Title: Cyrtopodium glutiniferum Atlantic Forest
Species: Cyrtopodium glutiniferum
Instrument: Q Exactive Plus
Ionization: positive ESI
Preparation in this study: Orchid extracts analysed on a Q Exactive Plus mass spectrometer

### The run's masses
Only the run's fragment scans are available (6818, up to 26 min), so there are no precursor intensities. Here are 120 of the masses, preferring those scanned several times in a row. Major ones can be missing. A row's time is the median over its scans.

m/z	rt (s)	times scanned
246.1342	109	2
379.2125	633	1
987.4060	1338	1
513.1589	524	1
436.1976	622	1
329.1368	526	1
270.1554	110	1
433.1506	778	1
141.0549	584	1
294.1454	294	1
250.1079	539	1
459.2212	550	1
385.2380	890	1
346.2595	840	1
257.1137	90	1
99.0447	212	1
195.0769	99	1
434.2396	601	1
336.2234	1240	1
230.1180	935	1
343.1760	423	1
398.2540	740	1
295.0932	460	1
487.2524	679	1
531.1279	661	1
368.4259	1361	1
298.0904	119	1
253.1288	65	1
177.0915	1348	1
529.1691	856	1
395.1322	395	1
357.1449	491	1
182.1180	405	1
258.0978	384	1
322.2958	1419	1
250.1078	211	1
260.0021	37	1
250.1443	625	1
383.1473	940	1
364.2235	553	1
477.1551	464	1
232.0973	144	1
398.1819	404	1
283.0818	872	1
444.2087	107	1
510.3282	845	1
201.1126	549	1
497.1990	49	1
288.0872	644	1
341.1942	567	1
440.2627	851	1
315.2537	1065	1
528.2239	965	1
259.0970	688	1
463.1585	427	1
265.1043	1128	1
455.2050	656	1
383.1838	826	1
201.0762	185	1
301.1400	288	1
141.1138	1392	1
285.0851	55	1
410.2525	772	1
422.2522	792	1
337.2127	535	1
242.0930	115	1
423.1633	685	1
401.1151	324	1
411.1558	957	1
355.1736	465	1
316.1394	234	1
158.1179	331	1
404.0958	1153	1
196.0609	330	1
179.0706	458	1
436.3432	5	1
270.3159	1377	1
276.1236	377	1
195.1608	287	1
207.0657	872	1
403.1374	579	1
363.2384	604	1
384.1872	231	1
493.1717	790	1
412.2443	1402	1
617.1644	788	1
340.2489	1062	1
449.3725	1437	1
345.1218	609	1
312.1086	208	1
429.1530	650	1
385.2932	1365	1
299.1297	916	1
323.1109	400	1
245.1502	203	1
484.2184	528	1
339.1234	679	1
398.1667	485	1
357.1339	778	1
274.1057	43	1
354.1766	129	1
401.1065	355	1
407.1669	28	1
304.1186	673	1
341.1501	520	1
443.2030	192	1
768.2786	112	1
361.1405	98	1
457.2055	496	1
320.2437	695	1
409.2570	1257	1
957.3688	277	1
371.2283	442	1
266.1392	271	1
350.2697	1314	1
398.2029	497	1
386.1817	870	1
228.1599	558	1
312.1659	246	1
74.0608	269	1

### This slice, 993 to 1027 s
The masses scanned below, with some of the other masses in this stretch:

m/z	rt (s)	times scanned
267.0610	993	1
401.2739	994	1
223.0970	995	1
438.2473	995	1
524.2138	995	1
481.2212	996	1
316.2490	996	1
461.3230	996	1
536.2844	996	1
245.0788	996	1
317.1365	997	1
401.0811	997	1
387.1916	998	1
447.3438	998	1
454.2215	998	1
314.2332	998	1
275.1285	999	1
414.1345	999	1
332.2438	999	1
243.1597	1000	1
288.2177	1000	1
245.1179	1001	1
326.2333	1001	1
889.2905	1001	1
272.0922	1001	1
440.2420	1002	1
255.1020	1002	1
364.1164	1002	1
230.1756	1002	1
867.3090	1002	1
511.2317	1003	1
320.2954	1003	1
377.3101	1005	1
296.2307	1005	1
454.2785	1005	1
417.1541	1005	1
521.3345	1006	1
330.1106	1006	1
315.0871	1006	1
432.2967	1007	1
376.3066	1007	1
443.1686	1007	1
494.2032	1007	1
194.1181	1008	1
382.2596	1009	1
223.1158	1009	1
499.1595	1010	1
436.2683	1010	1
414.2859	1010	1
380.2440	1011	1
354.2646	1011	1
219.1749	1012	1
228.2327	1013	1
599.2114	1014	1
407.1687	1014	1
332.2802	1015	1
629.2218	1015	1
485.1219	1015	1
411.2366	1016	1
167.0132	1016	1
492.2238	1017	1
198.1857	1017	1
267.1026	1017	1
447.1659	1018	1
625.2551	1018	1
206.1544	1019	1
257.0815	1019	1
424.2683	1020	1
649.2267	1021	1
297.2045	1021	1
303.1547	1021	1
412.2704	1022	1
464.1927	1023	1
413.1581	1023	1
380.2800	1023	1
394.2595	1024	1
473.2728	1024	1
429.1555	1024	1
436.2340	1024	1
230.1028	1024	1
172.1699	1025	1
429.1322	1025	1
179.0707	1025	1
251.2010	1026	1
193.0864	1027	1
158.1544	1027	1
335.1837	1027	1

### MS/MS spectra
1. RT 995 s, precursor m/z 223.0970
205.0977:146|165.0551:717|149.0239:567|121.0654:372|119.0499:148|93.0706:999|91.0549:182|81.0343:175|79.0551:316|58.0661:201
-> Ion C12H15O4+, likely [M+H]+ of C12H14O4; structure open.
Candidates for C12H14O4 [M+H]+, with the chance of each:
0.14 bis(prop-2-enyl) (2E,4E)-hexa-2,4-dienedioate, C=CCOC(=O)C=CC=CC(=O)OCC=C
0.03 C=C(C)C(=O)OC1C2CC3C(=O)OC1C3C2
0.83 something else
Fragment ions:
m/z 165.0551 C9H9O3+ loss of C3H6O
m/z 149.0239 C8H5O3+ loss of C4H10O
m/z 121.0654 C8H9O+ loss of C4H6O3
m/z 119.0499 C8H7O+ loss of C4H8O3
m/z 93.0706 C7H9+ loss of C5H6O4
m/z 91.0549 C7H7+ loss of C5H8O4
m/z 81.0343 C5H5O+ loss of C7H10O3
m/z 79.0551 C6H7+ loss of C6H8O4

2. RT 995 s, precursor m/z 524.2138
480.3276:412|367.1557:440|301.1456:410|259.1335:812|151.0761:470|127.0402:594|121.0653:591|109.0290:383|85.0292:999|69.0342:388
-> Ion C25H34NO11+, likely [M+NH4]+ of C25H30O11; structure open. Likely class: Stilbenes.
Fragment ions:
m/z 367.1557 C22H23O5+
m/z 301.1456 C18H21O4+
m/z 259.1335 C16H19O3+
m/z 151.0761 C9H11O2+
m/z 127.0402 C6H7O3+
m/z 121.0653 C8H9O+
m/z 109.0290 C6H5O2+
m/z 85.0292 C4H5O2+
m/z 69.0342 C4H5O+

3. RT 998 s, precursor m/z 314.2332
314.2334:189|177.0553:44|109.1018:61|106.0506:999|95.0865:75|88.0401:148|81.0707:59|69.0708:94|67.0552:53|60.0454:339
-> Ion formula C17H32NO4+; adduct and structure open.
Fragment ions:
m/z 314.2334 C17H32NO4+ precursor
m/z 109.1018 C8H13+
m/z 106.0506 C3H8NO3+
m/z 95.0865 C7H11+
m/z 88.0401 C3H6NO2+
m/z 81.0707 C6H9+
m/z 69.0708 C5H9+
m/z 67.0552 C5H7+
m/z 60.0454 C2H6NO+

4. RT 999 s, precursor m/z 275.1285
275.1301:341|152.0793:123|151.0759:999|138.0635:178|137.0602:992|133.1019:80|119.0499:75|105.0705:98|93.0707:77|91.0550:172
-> [M+H]+ of C16H18O4; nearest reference COc1cc(O)cc(CCc2ccc(O)c(OC)c2)c1, or a close isomer.
Fragment ions:
m/z 275.1301 C16H19O4+ precursor
m/z 151.0759 C9H11O2+ loss of C7H8O2
m/z 137.0602 C8H9O2+ loss of C8H10O2
m/z 119.0499 C8H7O+ loss of C8H12O3
m/z 93.0707 C7H9+ loss of C9H10O4
m/z 91.0550 C7H7+ loss of C9H12O4

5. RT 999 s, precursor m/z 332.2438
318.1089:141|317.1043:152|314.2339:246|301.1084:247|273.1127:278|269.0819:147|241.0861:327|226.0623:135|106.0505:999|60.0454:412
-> Ion C17H34NO5+, likely [M+H]+ of C17H33NO5; structure open.
Fragment ions:
m/z 314.2339 C17H32NO4+ loss of H2O
m/z 106.0505 C3H8NO3+
m/z 60.0454 C2H6NO+

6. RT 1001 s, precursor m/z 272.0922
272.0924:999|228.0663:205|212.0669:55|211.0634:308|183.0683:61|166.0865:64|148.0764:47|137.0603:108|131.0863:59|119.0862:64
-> Ion C15H14NO4+, likely [M+H]+ of C15H13NO4; structure open.
Fragment ions:
m/z 272.0924 C15H14NO4+ precursor
m/z 228.0663 C13H10NO3+ loss of C2H4O
m/z 211.0634 C13H9NO2+•
m/z 183.0683 C12H9NO+•
m/z 148.0764 C9H10NO+ loss of C6H4O3
m/z 137.0603 C8H9O2+ loss of C7H5NO2
m/z 131.0863 C10H11+ loss of C5H3NO4
m/z 119.0862 C9H11+ loss of C6H3NO4

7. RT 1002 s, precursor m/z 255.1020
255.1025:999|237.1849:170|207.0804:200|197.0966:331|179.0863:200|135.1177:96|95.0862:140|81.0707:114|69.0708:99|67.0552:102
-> Ion formula C16H15O3+; adduct and structure open.
Fragment ions:
m/z 255.1025 C16H15O3+ precursor
m/z 197.0966 C14H13O+ loss of C2H2O2
m/z 179.0863 C14H11+ loss of C2H4O3
m/z 81.0707 C6H9+ loss of C10H6O3
m/z 69.0708 C5H9+ loss of C11H6O3
m/z 67.0552 C5H7+ loss of C11H8O3

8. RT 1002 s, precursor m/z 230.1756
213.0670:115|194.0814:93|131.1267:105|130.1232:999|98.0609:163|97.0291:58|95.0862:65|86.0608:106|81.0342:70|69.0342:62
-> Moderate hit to Icaridin, C1CCCC(CCO)N1C(=O)OC(C)CC; C12H23NO3 as [M+H]+. The formula is firmer than the structure.
Fragment ions:
m/z 130.1232 C7H16NO+ loss of C5H8O2
m/z 95.0862 C7H11+ loss of C5H13NO3

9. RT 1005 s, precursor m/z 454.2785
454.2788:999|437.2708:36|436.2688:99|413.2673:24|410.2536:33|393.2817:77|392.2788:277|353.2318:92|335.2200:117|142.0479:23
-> Ion C22H41NNaO7+, likely [M+Na]+ of C22H41NO7; structure open.
Fragment ions:
m/z 454.2788 C22H41NNaO7+ precursor
m/z 436.2688 C22H39NNaO6+ loss of H2O
m/z 410.2536 C20H37NNaO6+ loss of C2H4O
m/z 392.2788 C21H39NNaO4+ loss of CH2O3
m/z 353.2318 C18H34NaO5+ loss of C4H7NO2
m/z 142.0479 C4H9NNaO3+

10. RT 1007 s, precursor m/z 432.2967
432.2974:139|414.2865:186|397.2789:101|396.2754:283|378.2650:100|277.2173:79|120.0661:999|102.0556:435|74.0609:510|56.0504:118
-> Elutes with scan 9, and the two masses fit one molecule, C22H41NO7, as [M+Na]+ there and [M+H]+ here. That would make the ion C22H42NO7+.
Fragment ions:
m/z 432.2974 C22H42NO7+ precursor
m/z 414.2865 C22H40NO6+ loss of H2O
m/z 378.2650 C22H36NO4+ loss of 3 H2O
m/z 120.0661 C4H10NO3+
m/z 102.0556 C4H8NO2+
m/z 74.0609 C3H8NO+
m/z 56.0504 C3H6N+

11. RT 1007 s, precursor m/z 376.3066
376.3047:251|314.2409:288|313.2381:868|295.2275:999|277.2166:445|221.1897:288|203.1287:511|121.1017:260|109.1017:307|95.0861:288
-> Ion C20H42NO5+, likely [M+NH4]+ of C20H38O5; structure open.
Candidates for C20H38O5 [M+NH4]+, with the chance of each:
0.31 10-(10-hydroxydecoxy)-10-oxodecanoic acid, O=C(O)CCCCCCCCC(=O)OCCCCCCCCCCO
0.03 14-(6-hydroxyhexoxy)-14-oxotetradecanoic acid, O=C(O)CCCCCCCCCCCCC(=O)OCCCCCCO
0.66 something else
Fragment ions:
m/z 376.3047 C20H42NO5+ precursor
m/z 313.2381 C18H33O4+
m/z 295.2275 C18H31O3+
m/z 203.1287 C10H19O4+ loss of C10H23NO
m/z 121.1017 C9H13+
m/z 109.1017 C8H13+
m/z 95.0861 C7H11+

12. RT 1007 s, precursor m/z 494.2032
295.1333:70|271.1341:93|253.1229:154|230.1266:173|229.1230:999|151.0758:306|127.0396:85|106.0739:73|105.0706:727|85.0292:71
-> Ion C24H32NO10+, likely [M+NH4]+ of C24H28O10; structure open.
Fragment ions:
m/z 271.1341 C17H19O3+
m/z 253.1229 C17H17O2+
m/z 229.1230 C15H17O2+
m/z 151.0758 C9H11O2+
m/z 127.0396 C6H7O3+
m/z 105.0706 C8H9+
m/z 85.0292 C4H5O2+

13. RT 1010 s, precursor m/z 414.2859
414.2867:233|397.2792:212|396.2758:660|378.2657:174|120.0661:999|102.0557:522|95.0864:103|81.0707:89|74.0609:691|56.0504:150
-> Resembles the [M+H]+ spectrum of FA 16:1 amide of homoserine (m/z 356.2795); the precursor differs by +C2H2O2. 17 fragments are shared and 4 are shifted. So [M+H]+ of C22H39NO6. The formula is firmer than the structure.
Fragment ions:
m/z 414.2867 C22H40NO6+ precursor
m/z 396.2758 C22H38NO5+ loss of H2O
m/z 378.2657 C22H36NO4+ loss of 2 H2O
m/z 120.0661 C4H10NO3+
m/z 102.0557 C4H8NO2+
m/z 95.0864 C7H11+
m/z 81.0707 C6H9+
m/z 74.0609 C3H8NO+
m/z 56.0504 C3H6N+

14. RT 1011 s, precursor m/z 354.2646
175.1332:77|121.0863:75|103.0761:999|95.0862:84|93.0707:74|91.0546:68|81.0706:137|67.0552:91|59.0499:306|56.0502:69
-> Ion formula C20H36NO4+; adduct and structure open.
Fragment ions:
m/z 175.1332 C9H19O3+ loss of C11H17NO
m/z 121.0863 C5H13O3+
m/z 103.0761 C5H11O2+
m/z 95.0862 C7H11+
m/z 93.0707 C7H9+
m/z 91.0546 C7H7+
m/z 81.0706 C6H9+
m/z 67.0552 C5H7+
m/z 59.0499 C3H7O+
m/z 56.0502 C3H6N+

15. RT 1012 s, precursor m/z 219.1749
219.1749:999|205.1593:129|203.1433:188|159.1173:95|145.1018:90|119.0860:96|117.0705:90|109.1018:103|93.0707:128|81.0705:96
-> Ion formula C15H23O+; adduct and structure open.
Fragment ions:
m/z 219.1749 C15H23O+ precursor
m/z 205.1593 C14H21O+ loss of CH2
m/z 203.1433 C14H19O+ loss of CH4
m/z 159.1173 C12H15+ loss of C3H8O
m/z 145.1018 C11H13+ loss of C4H10O
m/z 119.0860 C9H11+ loss of C6H12O
m/z 117.0705 C9H9+ loss of C6H14O
m/z 109.1018 C8H13+ loss of C7H10O
m/z 93.0707 C7H9+ loss of C8H14O
m/z 81.0705 C6H9+ loss of C9H14O

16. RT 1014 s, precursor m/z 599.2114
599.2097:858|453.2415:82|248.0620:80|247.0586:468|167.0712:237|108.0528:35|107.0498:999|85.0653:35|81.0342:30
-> Tentative composition C29H36NaO12+.
Fragment ions:
m/z 599.2097 C29H36NaO12+ precursor
m/z 247.0586 C11H12NaO5+
m/z 167.0712 C9H11O3+
m/z 107.0498 C7H7O+

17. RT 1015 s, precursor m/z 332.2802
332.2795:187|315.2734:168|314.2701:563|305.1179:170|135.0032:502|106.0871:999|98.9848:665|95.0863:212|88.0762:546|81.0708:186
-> Ion formula C18H38NO4+; adduct and structure open.
Fragment ions:
m/z 332.2795 C18H38NO4+ precursor
m/z 314.2701 C18H36NO3+ loss of H2O
m/z 106.0871 C4H12NO2+
m/z 95.0863 C7H11+
m/z 88.0762 C4H10NO+
m/z 81.0708 C6H9+

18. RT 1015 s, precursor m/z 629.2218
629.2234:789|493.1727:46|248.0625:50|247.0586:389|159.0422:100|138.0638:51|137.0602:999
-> Ion C30H38NaO13+, likely [M+Na]+ of C30H38O13; structure open.
Fragment ions:
m/z 629.2234 C30H38NaO13+ precursor
m/z 493.1727 C24H29O11+ loss of C6H9NaO2
m/z 247.0586 C11H12NaO5+
m/z 159.0422 C8H8NaO2+
m/z 137.0602 C8H9O2+

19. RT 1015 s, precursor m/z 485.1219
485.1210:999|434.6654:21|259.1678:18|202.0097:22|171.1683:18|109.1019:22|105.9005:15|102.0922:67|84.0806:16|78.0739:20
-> Small ions: 109.1019 C8H13+, 102.0922 C5H12NO+. No confident formula. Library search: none.

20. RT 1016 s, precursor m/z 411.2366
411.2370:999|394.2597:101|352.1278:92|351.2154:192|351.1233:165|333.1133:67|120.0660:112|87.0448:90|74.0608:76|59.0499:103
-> Ion C20H36NaO7+, likely [M+Na]+ of C20H36O7; structure open.

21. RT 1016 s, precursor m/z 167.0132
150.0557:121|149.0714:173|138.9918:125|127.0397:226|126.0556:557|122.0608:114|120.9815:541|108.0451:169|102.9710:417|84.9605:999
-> Reads as calcium adduct ion (CaC5H7N2O2+).

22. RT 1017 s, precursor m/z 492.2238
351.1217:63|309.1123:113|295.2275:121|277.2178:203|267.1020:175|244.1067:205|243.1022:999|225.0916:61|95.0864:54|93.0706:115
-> Small ions: 95.0864 C7H11+, 93.0706 C7H9+. No confident formula. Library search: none.

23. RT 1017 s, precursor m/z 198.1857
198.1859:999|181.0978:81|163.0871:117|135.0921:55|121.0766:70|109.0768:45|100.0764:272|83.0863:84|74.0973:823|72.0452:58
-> Ion formula C12H24NO+; adduct and structure open.
Fragment ions:
m/z 198.1859 C12H24NO+ precursor
m/z 100.0764 C5H10NO+ loss of C7H14
m/z 83.0863 C6H11+ loss of C6H13NO
m/z 74.0973 C4H12N+ loss of C8H12O
m/z 72.0452 C3H6NO+ loss of C9H18

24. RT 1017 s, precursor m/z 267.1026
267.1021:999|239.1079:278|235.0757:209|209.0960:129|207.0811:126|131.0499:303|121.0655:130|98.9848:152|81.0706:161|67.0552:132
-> Ion formula C17H15O3+; adduct and structure open.
Fragment ions:
m/z 267.1021 C17H15O3+ precursor
m/z 239.1079 C16H15O2+ loss of CO
m/z 235.0757 C16H11O2+ loss of CH4O
m/z 207.0811 C15H11O+ loss of C2H4O2
m/z 131.0499 C9H7O+ loss of C8H8O2
m/z 121.0655 C8H9O+ loss of C9H6O2
m/z 81.0706 C6H9+ loss of C11H6O3
m/z 67.0552 C5H7+

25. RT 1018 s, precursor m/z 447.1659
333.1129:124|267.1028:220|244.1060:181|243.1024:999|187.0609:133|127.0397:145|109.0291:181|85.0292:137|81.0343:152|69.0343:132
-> Ion C23H27O9+, likely [M+H]+ of C23H26O9; structure open.
Fragment ions:
m/z 267.1028 C17H15O3+ loss of C6H12O6
m/z 243.1024 C15H15O3+
m/z 187.0609 C8H11O5+
m/z 127.0397 C6H7O3+
m/z 109.0291 C6H5O2+
m/z 85.0292 C4H5O2+
m/z 81.0343 C5H5O+
m/z 69.0343 C4H5O+

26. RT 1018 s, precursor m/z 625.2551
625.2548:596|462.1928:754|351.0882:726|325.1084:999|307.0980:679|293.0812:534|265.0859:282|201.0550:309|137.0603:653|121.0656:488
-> Likely Grossamide or its isomer, COc1cc(C2Oc3c(OC)cc(C=CC(=O)NCCc4ccc(O)cc4)cc3C2C(=O)NCCc2ccc(O)cc2)ccc1O or a close isomer (C36H36N2O8, [M+H]+).
Candidates for C36H36N2O8 [M+H]+, with the chance of each:
0.49 Grossamide or its isomer, COc1cc(C2Oc3c(OC)cc(C=CC(=O)NCCc4ccc(O)cc4)cc3C2C(=O)NCCc2ccc(O)cc2)ccc1O
0.03 COc1cc(C=C(Oc2ccc(C=CC(=O)NCCc3ccc(O)cc3)cc2OC)C(=O)NCCc2ccc(O)cc2)ccc1O
0.48 something else
Fragment ions:
m/z 625.2548 C36H37N2O8+ precursor
m/z 462.1928 C27H28NO6+ loss of C9H9NO2
m/z 351.0882 C20H15O6+
m/z 325.1084 C19H17O5+
m/z 307.0980 C19H15O4+
m/z 201.0550 C12H9O3+
m/z 137.0603 C8H9O2+
m/z 121.0656 C8H9O+

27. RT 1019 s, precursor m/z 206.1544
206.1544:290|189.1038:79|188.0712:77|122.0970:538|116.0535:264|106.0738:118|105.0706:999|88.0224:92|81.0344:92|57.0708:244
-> Ion C13H20NO+, likely [M+H]+ of C13H19NO; structure open.
Fragment ions:
m/z 206.1544 C13H20NO+ precursor
m/z 122.0970 C8H12N+ loss of C5H8O
m/z 105.0706 C8H9+ loss of C5H11NO
m/z 81.0344 C5H5O+ loss of C8H15N
m/z 57.0708 C4H9+ loss of C9H11NO

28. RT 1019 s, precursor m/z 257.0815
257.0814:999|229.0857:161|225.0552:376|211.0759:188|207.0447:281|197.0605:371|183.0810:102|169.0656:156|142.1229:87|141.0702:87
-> Ion C15H13O4+, likely [M+H]+ of C15H12O4; structure open.
Fragment ions:
m/z 257.0814 C15H13O4+ precursor
m/z 225.0552 C14H9O3+ loss of CH4O
m/z 211.0759 C14H11O2+ loss of CH2O2
m/z 197.0605 C13H9O2+ loss of C2H4O2
m/z 183.0810 C13H11O+ loss of C2H2O3
m/z 169.0656 C12H9O+ loss of C3H4O3
m/z 141.0702 C11H9+ loss of C4H4O4

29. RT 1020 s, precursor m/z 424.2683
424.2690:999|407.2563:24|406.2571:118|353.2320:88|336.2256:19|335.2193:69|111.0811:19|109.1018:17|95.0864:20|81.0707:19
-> Ion C21H39NNaO6+, likely [M+Na]+ of C21H39NO6; structure open.

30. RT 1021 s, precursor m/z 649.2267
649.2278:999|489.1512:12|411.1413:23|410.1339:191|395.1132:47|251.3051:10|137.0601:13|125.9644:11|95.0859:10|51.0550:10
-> Tentative composition C33H38NaO12+.

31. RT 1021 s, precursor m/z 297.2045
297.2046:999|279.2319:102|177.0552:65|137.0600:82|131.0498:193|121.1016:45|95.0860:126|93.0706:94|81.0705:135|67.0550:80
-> Ion C15H30NaO4+, likely [M+Na]+ of C15H30O4; structure open.
Fragment ions:
m/z 297.2046 C15H30NaO4+ precursor
m/z 121.1016 C9H13+
m/z 95.0860 C7H11+
m/z 93.0706 C7H9+
m/z 81.0705 C6H9+
m/z 67.0550 C5H7+

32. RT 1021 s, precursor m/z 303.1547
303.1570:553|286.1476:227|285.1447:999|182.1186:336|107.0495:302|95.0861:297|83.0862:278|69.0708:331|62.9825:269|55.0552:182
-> Mass differences fit H2O to 285.1447. Small ions: 107.0495 C7H7O+, 95.0861 C7H11+, 83.0862 C6H11+. No confident formula. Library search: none.

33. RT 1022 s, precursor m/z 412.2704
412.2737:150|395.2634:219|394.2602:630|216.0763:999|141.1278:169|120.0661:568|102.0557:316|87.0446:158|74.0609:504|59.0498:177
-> Ion C22H38NO6+, likely [M+H]+ of C22H37NO6; structure open.
Fragment ions:
m/z 412.2737 C22H38NO6+ precursor
m/z 394.2602 C22H36NO5+ loss of H2O
m/z 141.1278 C9H17O+
m/z 120.0661 C4H10NO3+
m/z 102.0557 C4H8NO2+
m/z 87.0446 C4H7O2+
m/z 74.0609 C3H8NO+
m/z 59.0498 C3H7O+

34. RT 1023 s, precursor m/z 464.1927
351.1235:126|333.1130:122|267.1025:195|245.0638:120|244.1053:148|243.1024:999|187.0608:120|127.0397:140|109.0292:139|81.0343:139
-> Ion C23H30NO9+, likely [M+NH4]+ of C23H26O9; structure open.
Fragment ions:
m/z 333.1130 C21H17O4+
m/z 267.1025 C17H15O3+ loss of C6H15NO6
m/z 243.1024 C15H15O3+
m/z 187.0608 C8H11O5+
m/z 127.0397 C6H7O3+
m/z 109.0292 C6H5O2+
m/z 81.0343 C5H5O+

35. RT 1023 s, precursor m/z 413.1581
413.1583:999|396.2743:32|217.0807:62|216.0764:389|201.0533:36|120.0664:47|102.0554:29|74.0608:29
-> Ion C21H26NaO7+, likely [M+Na]+ of C21H26O7; structure open.
Candidates for C21H26O7 [M+Na]+, with the chance of each:
0.07 C=CCc1cc(OC)c(OC(CO)C(O)c2ccc(O)c(OC)c2)c(OC)c1 (in silico)
0.06 C=CCc1cc(OC)c(OC(C)C(O)c2cc(O)c(O)c(OC)c2)c(OC)c1 (in silico)
0.87 something else
Fragment ions:
m/z 413.1583 C21H26NaO7+ precursor
m/z 216.0764 C11H13NaO3+•
m/z 201.0533 C10H10NaO3+

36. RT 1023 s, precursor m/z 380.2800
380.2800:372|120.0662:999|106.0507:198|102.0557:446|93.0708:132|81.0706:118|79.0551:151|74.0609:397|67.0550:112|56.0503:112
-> Ion C22H38NO4+, likely [M+H]+ of C22H37NO4; structure open.
Fragment ions:
m/z 380.2800 C22H38NO4+ precursor
m/z 120.0662 C4H10NO3+
m/z 106.0507 C3H8NO3+
m/z 102.0557 C4H8NO2+
m/z 93.0708 C7H9+
m/z 81.0706 C6H9+
m/z 79.0551 C6H7+
m/z 74.0609 C3H8NO+
m/z 67.0550 C5H7+
m/z 56.0503 C3H6N+

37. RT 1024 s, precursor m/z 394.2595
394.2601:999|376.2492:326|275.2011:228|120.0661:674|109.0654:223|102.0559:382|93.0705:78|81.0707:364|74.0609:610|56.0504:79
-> Elutes with scan 33, and the two masses fit one molecule, C22H37NO6, as [M+H]+ there and [M+H-H2O]+ here. So this ion is probably C22H36NO5+.
Fragment ions:
m/z 394.2601 C22H36NO5+ precursor
m/z 376.2492 C22H34NO4+ loss of H2O
m/z 275.2011 C18H27O2+ loss of C4H9NO3
m/z 120.0661 C4H10NO3+
m/z 109.0654 C7H9O+
m/z 102.0559 C4H8NO2+
m/z 93.0705 C7H9+
m/z 81.0707 C6H9+
m/z 74.0609 C3H8NO+
m/z 56.0504 C3H6N+

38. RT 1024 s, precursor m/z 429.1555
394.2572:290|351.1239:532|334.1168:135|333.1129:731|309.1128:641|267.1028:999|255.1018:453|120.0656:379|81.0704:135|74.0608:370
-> Ion formula C23H25O8+; adduct and structure open.

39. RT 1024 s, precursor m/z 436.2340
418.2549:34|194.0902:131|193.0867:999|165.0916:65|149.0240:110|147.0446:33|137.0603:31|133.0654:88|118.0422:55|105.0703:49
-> Ion C23H34NO7+, likely [M+NH4]+ of C23H30O7; structure open.
Candidates for C23H30O7 [M+NH4]+, with the chance of each:
0.25 C=CCc1cc(OC)c(OC(C)C(O)c2cc(OC)c(OC)c(OC)c2)c(OC)c1
0.09 C=CCc1cc(OC)c(OC(C)C(OC)c2cc(OC)c(O)c(OC)c2)c(OC)c1 (in silico)
0.66 something else
Fragment ions:
m/z 193.0867 C11H13O3+
m/z 165.0916 C10H13O2+
m/z 149.0240 C8H5O3+
m/z 133.0654 C9H9O+
m/z 105.0703 C8H9+

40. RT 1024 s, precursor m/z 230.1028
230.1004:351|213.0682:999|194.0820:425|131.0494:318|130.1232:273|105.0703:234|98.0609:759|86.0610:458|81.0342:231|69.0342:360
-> Ion formula C10H16NO5+; adduct and structure open.
Fragment ions:
m/z 194.0820 C10H12NO3+ loss of 2 H2O
m/z 131.0494 C9H7O+
m/z 130.1232 C7H16NO+ loss of C3O4
m/z 105.0703 C8H9+ loss of C2H7NO5
m/z 98.0609 C5H8NO+ loss of C5H8O4
m/z 86.0610 C4H8NO+ loss of C6H8O4
m/z 81.0342 C5H5O+ loss of C5H11NO4
m/z 69.0342 C4H5O+ loss of C6H11NO4

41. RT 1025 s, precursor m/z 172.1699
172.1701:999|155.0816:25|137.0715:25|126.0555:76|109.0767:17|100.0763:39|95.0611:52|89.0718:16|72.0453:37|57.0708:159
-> Tentatively N,N-Dimethyloctanamide, CCCCCCCC(=O)N(C)C or a related isomer (C10H21NO, [M+H]+).
Candidates for C10H21NO [M+H]+, with the chance of each:
0.38 N,N-Dimethyloctanamide, CCCCCCCC(=O)N(C)C
0.62 something else
Fragment ions:
m/z 172.1701 C10H22NO+ precursor
m/z 100.0763 C5H10NO+ loss of C5H12
m/z 72.0453 C3H6NO+ loss of C7H16
m/z 57.0708 C4H9+ loss of C6H13NO

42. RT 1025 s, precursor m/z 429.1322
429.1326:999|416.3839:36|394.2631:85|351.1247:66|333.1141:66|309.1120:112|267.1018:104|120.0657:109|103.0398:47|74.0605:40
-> Comes out with scan 35, and together they fit one molecule, C21H26O7, as [M+Na]+ there and [M+K]+ here. Without that clue: Small ions: 120.0657 C4H10NO3+, 103.0398 C4H7O3+, 74.0605 C3H8NO+. No confident formula. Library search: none.

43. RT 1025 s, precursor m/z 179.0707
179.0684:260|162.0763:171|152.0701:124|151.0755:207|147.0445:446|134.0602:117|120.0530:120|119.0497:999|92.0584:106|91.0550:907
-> Ion formula C10H11O3+; adduct and structure open.
Fragment ions:
m/z 151.0755 C9H11O2+ loss of CO
m/z 147.0445 C9H7O2+ loss of CH4O
m/z 119.0497 C8H7O+ loss of C2H4O2
m/z 91.0550 C7H7+ loss of C3H4O3

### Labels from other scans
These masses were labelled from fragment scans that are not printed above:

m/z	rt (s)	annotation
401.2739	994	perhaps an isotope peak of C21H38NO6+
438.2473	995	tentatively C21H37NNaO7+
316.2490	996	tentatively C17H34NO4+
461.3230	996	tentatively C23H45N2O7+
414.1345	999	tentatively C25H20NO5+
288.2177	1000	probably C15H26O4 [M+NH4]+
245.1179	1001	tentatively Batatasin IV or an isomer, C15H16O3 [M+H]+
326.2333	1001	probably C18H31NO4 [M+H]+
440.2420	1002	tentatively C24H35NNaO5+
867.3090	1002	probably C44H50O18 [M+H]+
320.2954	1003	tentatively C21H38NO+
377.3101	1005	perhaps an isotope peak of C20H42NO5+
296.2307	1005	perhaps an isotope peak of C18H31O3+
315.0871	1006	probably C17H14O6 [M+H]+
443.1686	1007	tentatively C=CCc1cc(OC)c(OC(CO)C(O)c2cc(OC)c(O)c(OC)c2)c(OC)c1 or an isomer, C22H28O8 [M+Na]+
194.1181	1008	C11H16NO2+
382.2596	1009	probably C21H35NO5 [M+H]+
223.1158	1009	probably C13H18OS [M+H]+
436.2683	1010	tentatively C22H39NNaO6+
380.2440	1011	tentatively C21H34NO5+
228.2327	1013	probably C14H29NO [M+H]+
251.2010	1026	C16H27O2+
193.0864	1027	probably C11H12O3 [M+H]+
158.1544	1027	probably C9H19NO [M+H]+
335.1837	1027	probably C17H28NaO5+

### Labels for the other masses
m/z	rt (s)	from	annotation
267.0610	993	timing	probably [M+2Na-H]+ of the molecule that gives 223.0970 (C12H14O4)
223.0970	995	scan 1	probably C12H14O4 [M+H]+
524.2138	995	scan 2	probably C25H30O11 [M+NH4]+
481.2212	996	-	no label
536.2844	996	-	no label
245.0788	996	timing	probably [M+Na]+ of the molecule that gives 223.0970 (C12H14O4)
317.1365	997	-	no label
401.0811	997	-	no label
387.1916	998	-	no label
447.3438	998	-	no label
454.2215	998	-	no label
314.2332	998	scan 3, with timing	probably [M+H-H2O]+ of the molecule that gives 332.2438 (C17H33NO5)
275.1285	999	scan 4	tentatively COc1cc(O)cc(CCc2ccc(O)c(OC)c2)c1 or an isomer, C16H18O4 [M+H]+
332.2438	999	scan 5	probably C17H33NO5 [M+H]+
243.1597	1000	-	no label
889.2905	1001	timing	probably [M+Na]+ of the molecule that gives 867.3090 (C44H50O18)
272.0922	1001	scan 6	probably C15H13NO4 [M+H]+
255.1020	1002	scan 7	C16H15O3+
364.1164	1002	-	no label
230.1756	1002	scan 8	tentatively Icaridin or an isomer, C12H23NO3 [M+H]+
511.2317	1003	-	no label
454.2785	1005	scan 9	probably C22H41NO7 [M+Na]+
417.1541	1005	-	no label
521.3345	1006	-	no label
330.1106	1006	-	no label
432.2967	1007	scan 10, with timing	probably [M+H]+ of the molecule that gives 454.2785 (C22H41NO7)
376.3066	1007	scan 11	probably C20H38O5 [M+NH4]+
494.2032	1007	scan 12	probably C24H28O10 [M+NH4]+
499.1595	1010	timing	probably [M+Na]+ of the molecule that gives 494.2032 (C24H28O10)
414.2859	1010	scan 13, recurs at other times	probably C22H39NO6 [M+H]+ (perhaps background, or a peak's tail)
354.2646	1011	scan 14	C20H36NO4+
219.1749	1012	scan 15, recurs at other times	C15H23O+ (perhaps background, or a peak's tail)
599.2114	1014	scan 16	tentatively C29H36NaO12+
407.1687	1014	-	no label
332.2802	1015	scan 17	C18H38NO4+
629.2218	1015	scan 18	probably C30H38O13 [M+Na]+
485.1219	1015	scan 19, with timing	probably [M+K]+ of the molecule that gives 447.1659 (C23H26O9)
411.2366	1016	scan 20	probably C20H36O7 [M+Na]+
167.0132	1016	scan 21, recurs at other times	probably a calcium adduct ion (perhaps background, or a peak's tail)
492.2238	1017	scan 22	no label
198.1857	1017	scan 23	C12H24NO+
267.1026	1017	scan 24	C17H15O3+
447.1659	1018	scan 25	probably C23H26O9 [M+H]+
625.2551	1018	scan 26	likely Grossamide or its isomer, C36H36N2O8 [M+H]+
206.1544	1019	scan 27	probably C13H19NO [M+H]+
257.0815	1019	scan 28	probably C15H12O4 [M+H]+
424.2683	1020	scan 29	probably C21H39NO6 [M+Na]+
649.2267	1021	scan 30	tentatively C33H38NaO12+
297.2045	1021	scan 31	probably C15H30O4 [M+Na]+
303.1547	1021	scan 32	no label
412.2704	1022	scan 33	probably C22H37NO6 [M+H]+
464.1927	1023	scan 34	probably C23H26O9 [M+NH4]+
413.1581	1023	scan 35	probably C21H26O7 [M+Na]+
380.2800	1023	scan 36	probably C22H37NO4 [M+H]+
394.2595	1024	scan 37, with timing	probably [M+H-H2O]+ of the molecule that gives 412.2704 (C22H37NO6)
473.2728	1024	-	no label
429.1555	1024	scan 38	probably C23H25O8+
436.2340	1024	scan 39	probably C23H30O7 [M+NH4]+
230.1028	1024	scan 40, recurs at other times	C10H16NO5+ (perhaps background, or a peak's tail)
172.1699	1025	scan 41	tentatively N,N-Dimethyloctanamide or an isomer, C10H21NO [M+H]+, usually a lab contaminant
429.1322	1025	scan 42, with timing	probably [M+K]+ of the molecule that gives 413.1581 (C21H26O7)
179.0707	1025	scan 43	C10H11O3+

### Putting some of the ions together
- At 995 s, 3 masses probably come from one molecule, C12H14O4: 223.0970 [M+H]+, 245.0788 [M+Na]+ and 267.0610 [M+2Na-H]+.
- At 999 s, 2 masses probably come from one molecule, C17H33NO5: 332.2438 [M+H]+ and 314.2332 [M+H-H2O]+.
- At 1002 s, 2 masses probably come from one molecule, C44H50O18: 867.3090 [M+H]+ and 889.2905 [M+Na]+.
- At 1005 s, 2 masses probably come from one molecule, C22H41NO7: 454.2785 [M+Na]+ and 432.2967 [M+H]+.
- At 1007 s, 2 masses probably come from one molecule, C24H28O10: 494.2032 [M+NH4]+ and 499.1595 [M+Na]+.
- At 1018 s, 2 masses probably come from one molecule, C23H26O9: 447.1659 [M+H]+ and 485.1219 [M+K]+.
- At 1022 s, 2 masses probably come from one molecule, C22H37NO6: 412.2704 [M+H]+ and 394.2595 [M+H-H2O]+.
- At 1023 s, 2 masses probably come from one molecule, C21H26O7: 413.1581 [M+Na]+ and 429.1322 [M+K]+.